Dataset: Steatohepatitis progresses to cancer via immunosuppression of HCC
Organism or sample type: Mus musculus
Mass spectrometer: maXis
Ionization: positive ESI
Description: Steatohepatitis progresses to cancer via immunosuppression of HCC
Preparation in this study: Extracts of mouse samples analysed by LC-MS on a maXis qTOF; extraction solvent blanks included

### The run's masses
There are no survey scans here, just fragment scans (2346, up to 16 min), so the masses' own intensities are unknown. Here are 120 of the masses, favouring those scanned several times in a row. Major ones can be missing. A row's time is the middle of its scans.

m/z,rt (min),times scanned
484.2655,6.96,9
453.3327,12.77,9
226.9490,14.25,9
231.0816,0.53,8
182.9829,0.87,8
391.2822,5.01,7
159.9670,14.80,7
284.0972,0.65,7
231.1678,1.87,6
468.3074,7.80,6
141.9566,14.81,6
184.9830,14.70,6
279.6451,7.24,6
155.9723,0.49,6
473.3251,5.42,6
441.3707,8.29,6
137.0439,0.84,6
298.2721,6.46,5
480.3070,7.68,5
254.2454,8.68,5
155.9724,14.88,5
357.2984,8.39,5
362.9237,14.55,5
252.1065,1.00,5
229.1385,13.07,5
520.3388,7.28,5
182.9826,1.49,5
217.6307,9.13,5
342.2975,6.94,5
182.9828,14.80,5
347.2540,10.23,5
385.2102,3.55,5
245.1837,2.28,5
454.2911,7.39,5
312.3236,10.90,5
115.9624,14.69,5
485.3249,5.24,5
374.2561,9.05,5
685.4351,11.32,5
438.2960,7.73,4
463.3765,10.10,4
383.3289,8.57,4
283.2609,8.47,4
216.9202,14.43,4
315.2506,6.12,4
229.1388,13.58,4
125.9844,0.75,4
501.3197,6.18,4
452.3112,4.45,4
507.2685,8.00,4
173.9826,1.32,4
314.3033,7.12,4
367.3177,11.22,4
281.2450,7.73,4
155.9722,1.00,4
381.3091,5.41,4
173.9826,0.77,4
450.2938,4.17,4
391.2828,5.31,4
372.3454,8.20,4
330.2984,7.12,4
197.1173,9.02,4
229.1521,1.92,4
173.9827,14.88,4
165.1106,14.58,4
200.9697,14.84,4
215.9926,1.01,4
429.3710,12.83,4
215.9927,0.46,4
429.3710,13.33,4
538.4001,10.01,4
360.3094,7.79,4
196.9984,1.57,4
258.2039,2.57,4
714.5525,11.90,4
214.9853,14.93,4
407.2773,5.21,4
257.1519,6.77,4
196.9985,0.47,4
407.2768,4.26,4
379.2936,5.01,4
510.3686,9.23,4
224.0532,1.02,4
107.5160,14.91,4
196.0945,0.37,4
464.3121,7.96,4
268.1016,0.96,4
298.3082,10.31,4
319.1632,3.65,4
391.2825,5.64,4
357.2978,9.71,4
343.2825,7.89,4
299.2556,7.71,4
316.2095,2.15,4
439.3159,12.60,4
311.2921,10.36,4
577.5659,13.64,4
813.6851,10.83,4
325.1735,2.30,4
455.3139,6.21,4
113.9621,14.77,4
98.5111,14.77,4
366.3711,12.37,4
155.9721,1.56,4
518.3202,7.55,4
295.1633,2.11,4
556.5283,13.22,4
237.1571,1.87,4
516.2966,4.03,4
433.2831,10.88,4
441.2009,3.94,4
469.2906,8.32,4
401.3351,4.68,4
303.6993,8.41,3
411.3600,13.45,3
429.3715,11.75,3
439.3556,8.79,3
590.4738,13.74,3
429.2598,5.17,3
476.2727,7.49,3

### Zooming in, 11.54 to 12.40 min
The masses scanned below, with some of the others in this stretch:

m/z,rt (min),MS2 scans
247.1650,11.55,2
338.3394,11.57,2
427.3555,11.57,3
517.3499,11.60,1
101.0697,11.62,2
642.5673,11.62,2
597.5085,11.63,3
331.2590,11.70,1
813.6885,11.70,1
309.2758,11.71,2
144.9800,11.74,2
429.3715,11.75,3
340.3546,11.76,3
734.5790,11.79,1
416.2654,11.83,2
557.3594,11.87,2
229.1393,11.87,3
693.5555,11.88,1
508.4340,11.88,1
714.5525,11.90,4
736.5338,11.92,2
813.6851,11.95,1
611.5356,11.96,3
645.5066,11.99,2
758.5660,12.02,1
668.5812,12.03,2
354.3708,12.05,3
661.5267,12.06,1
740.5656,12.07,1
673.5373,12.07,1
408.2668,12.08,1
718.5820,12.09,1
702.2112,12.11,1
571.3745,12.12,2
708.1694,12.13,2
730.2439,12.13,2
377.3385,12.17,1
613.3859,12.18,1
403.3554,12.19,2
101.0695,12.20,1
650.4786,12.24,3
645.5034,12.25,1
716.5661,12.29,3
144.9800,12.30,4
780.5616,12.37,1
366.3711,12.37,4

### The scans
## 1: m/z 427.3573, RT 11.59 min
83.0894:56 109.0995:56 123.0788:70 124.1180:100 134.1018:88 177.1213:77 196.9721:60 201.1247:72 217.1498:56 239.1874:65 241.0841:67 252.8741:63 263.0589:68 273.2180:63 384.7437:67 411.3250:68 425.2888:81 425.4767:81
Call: Ion formula probably C29H47O2+. This scan alone may not settle the call.

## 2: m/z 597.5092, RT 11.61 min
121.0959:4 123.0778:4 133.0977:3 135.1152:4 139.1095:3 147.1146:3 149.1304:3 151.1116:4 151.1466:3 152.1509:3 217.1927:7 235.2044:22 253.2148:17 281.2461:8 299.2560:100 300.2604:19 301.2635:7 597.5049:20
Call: Peaks explained: 299.2560 C18H35O3+, 235.2044 C16H27O+. Ion formula probably C36H69O6+. Confidence 0.81.

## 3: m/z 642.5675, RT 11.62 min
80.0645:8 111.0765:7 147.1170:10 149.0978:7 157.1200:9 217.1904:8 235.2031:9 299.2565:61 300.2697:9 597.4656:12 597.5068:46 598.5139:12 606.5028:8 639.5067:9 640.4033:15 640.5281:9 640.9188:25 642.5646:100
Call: Mass differences fit C2H7N to 597.5068. Ion formula probably C38H76NO6+. This scan alone may not settle the call.

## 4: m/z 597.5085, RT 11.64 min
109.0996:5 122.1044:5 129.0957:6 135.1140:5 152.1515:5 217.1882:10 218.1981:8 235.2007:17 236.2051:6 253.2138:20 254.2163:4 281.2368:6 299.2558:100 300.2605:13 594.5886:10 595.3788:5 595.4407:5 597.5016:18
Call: Ion formula probably C36H69O6+. This scan alone may not settle the call. Confidence 0.80.

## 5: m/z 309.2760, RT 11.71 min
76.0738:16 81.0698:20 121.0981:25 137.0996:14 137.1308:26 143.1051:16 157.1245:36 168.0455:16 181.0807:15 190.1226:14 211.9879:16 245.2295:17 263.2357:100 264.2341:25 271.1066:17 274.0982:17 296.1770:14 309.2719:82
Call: Fragments with one fitting formula: 137.1308 C10H17+, 81.0698 C6H9+, 76.0738 C3H10NO+.

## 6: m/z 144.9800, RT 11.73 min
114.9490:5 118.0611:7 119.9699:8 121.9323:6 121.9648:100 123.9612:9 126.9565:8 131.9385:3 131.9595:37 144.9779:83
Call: Reads as inorganic or metal-containing ion. Confidence 0.80.

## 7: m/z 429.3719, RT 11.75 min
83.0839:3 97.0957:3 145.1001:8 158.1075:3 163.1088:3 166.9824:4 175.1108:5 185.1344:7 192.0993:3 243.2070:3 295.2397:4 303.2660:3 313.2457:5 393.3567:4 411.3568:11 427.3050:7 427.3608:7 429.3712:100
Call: Mass differences fit H2O to 411.3568. Assigned ions: 411.3568 C29H47O+, 145.1001 C11H13+. Ion formula C29H49O2+; adduct and structure open.

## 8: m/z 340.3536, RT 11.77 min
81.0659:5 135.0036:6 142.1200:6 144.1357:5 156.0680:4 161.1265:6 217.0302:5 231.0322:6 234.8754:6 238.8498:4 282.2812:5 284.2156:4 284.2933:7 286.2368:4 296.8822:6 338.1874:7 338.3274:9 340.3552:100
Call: Ion formula C22H46NO+; adduct and structure open. This scan alone may not settle the call.

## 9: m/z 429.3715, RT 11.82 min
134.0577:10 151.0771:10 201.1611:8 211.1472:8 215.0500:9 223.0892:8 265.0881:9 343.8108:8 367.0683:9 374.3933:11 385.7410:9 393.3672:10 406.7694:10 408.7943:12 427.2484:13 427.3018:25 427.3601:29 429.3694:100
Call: Ion formula probably C29H49O2+.

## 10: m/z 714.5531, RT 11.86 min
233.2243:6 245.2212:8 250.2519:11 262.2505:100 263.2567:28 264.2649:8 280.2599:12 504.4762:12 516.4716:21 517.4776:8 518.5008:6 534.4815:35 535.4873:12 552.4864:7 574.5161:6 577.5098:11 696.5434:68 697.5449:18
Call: Fragment formulas: 534.4815 C34H64NO3+, 516.4716 C34H62NO2+, 280.2599 C18H34NO+, 262.2505 C18H32N+. Tentatively the lipid HexCer 34:2;O3 (C40H75NO9, [M+H]+). Confidence 0.58.

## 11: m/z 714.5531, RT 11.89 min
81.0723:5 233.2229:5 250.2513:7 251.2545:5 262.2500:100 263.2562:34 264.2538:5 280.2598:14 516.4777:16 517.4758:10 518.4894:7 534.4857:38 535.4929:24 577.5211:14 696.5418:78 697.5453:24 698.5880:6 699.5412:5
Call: Mass differences fit C6H12O6 to 534.4857. Fragment formulas: 534.4857 C34H64NO3+, 262.2500 C18H32N+. Tentatively the lipid HexCer 34:2;O3 (C40H75NO9, [M+H]+). Confidence 0.59.

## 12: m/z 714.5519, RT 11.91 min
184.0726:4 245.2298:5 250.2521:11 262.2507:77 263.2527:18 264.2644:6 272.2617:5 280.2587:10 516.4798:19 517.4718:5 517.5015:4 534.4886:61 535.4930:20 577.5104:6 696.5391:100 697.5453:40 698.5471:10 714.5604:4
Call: Mass differences fit H2O to 696.5391, C6H12O6 to 534.4886. Ion formula probably C40H76NO9+. This scan alone may not settle the call.

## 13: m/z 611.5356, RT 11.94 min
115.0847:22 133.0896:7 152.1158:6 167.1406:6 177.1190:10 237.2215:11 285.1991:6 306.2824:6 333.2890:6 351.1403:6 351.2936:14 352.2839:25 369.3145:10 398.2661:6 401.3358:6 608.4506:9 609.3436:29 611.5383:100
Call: Fragments with one fitting formula: 115.0847 C5H11N2O+.

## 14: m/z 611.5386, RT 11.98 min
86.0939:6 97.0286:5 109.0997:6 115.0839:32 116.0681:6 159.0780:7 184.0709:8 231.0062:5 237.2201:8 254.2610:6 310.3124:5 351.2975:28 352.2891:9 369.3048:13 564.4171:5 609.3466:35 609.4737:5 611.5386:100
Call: Fragments with one fitting formula: 109.0997 C8H13+.

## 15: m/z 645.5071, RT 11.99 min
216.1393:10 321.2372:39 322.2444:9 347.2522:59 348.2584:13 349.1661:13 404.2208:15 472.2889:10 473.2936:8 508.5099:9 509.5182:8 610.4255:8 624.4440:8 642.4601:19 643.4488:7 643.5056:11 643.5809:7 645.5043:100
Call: Peaks explained: 347.2522 C22H35O3+, 321.2372 C20H33O3+. Ion formula probably C40H69O6+.

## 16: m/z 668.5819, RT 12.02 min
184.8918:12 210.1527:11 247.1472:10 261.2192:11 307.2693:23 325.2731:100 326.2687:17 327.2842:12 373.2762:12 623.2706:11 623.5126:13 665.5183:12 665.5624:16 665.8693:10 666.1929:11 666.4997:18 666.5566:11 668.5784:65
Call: Ion formula probably C40H78NO6+. This scan alone may not settle the call.

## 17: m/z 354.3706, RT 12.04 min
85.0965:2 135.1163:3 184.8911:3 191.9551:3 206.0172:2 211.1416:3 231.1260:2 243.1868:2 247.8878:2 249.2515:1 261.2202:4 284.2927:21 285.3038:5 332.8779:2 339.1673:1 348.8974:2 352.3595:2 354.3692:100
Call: [M+H]+ of C23H47NO; probably amylamine-C18:0, CCCCCCCCCCCCCCCCCC(=O)NCCCCC or a near isomer. This scan alone may not settle the call. Confidence 0.76.
Candidates for C23H47NO [M+H]+, with the chance of each: amylamine-C18:0, CCCCCCCCCCCCCCCCCC(=O)NCCCCC 0.16; N-(3-methylbutyl)octadecanamide, CCCCCCCCCCCCCCCCCC(=O)NCCC(C)C 0.05; not listed 0.79

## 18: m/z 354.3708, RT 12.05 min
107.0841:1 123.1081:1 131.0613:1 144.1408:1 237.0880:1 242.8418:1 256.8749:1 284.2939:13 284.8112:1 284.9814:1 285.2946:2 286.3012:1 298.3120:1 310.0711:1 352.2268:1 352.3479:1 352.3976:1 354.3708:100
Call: Ion formula C23H48NO+; adduct and structure open.

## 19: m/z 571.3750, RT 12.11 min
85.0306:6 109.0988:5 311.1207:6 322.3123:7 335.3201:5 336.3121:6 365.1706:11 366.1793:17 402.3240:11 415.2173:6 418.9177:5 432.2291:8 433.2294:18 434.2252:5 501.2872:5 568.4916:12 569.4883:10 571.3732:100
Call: No annotation.

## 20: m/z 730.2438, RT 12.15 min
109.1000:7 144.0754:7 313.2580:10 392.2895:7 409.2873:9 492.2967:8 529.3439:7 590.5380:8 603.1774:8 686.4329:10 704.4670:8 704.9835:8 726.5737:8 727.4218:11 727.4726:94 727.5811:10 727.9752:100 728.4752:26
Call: Fragments with one fitting formula: 109.1000 C8H13+.

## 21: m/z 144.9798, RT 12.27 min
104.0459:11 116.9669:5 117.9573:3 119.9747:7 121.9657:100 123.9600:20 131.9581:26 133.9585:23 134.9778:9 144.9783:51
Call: Reads as inorganic or metal-containing ion. Confidence 0.80.

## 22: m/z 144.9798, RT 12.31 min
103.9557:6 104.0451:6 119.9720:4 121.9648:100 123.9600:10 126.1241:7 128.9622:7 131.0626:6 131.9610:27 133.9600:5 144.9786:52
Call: Reads as inorganic or metal-containing ion. Confidence 0.80.

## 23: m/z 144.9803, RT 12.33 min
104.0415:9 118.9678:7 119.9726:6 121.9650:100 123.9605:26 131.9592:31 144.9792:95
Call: Reads as inorganic or metal-containing ion. Confidence 0.80.

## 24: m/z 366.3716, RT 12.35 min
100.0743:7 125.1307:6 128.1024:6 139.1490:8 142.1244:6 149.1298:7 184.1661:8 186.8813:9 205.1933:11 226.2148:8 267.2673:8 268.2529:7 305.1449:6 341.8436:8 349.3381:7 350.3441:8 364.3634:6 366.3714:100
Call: Ion formula probably C24H48NO+. This scan alone may not settle the call.

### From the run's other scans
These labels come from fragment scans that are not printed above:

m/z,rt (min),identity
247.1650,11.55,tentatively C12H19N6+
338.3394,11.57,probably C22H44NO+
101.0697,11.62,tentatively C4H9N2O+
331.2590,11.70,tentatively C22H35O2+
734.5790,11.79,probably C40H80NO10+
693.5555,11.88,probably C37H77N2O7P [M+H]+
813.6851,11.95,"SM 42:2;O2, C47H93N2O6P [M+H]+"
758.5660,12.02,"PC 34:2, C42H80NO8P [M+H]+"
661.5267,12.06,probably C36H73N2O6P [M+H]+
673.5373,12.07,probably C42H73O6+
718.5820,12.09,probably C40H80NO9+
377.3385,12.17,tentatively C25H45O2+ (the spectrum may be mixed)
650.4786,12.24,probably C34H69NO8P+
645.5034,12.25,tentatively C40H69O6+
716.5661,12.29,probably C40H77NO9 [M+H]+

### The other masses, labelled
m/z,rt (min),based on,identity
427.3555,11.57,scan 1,tentatively C29H47O2+
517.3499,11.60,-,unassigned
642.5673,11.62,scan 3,tentatively C38H76NO6+
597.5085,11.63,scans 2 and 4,tentatively C36H69O6+
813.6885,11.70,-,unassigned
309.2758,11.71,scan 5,unassigned
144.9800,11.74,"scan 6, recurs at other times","probably an inorganic or metal-containing ion (perhaps background, or a peak's tail)"
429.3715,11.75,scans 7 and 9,probably C29H49O2+
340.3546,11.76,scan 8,probably C22H46NO+
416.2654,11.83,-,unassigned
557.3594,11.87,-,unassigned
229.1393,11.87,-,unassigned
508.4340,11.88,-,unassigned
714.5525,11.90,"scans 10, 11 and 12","tentatively HexCer 34:2;O3, C40H75NO9 [M+H]+"
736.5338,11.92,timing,probably [M+Na]+ of the molecule that gives 714.5525 (tentatively HexCer 34:2;O3)
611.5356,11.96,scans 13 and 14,unassigned
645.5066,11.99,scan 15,tentatively C40H69O6+
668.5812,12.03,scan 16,tentatively C40H78NO6+
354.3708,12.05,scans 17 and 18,"likely amylamine-C18:0 or an isomer, C23H47NO [M+H]+"
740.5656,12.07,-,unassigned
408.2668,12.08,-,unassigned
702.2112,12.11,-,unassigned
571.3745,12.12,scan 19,unassigned
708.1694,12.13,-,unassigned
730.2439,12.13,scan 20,unassigned
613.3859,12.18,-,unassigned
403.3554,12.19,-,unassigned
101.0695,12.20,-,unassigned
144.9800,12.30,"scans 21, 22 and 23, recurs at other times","probably an inorganic or metal-containing ion (perhaps background, or a peak's tail)"
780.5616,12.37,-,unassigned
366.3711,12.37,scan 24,tentatively C24H48NO+

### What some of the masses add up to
- At 11.90 min, 2 masses probably come from one molecule, tentatively HexCer 34:2;O3 (C40H75NO9): 714.5525 [M+H]+ and 736.5338 [M+Na]+.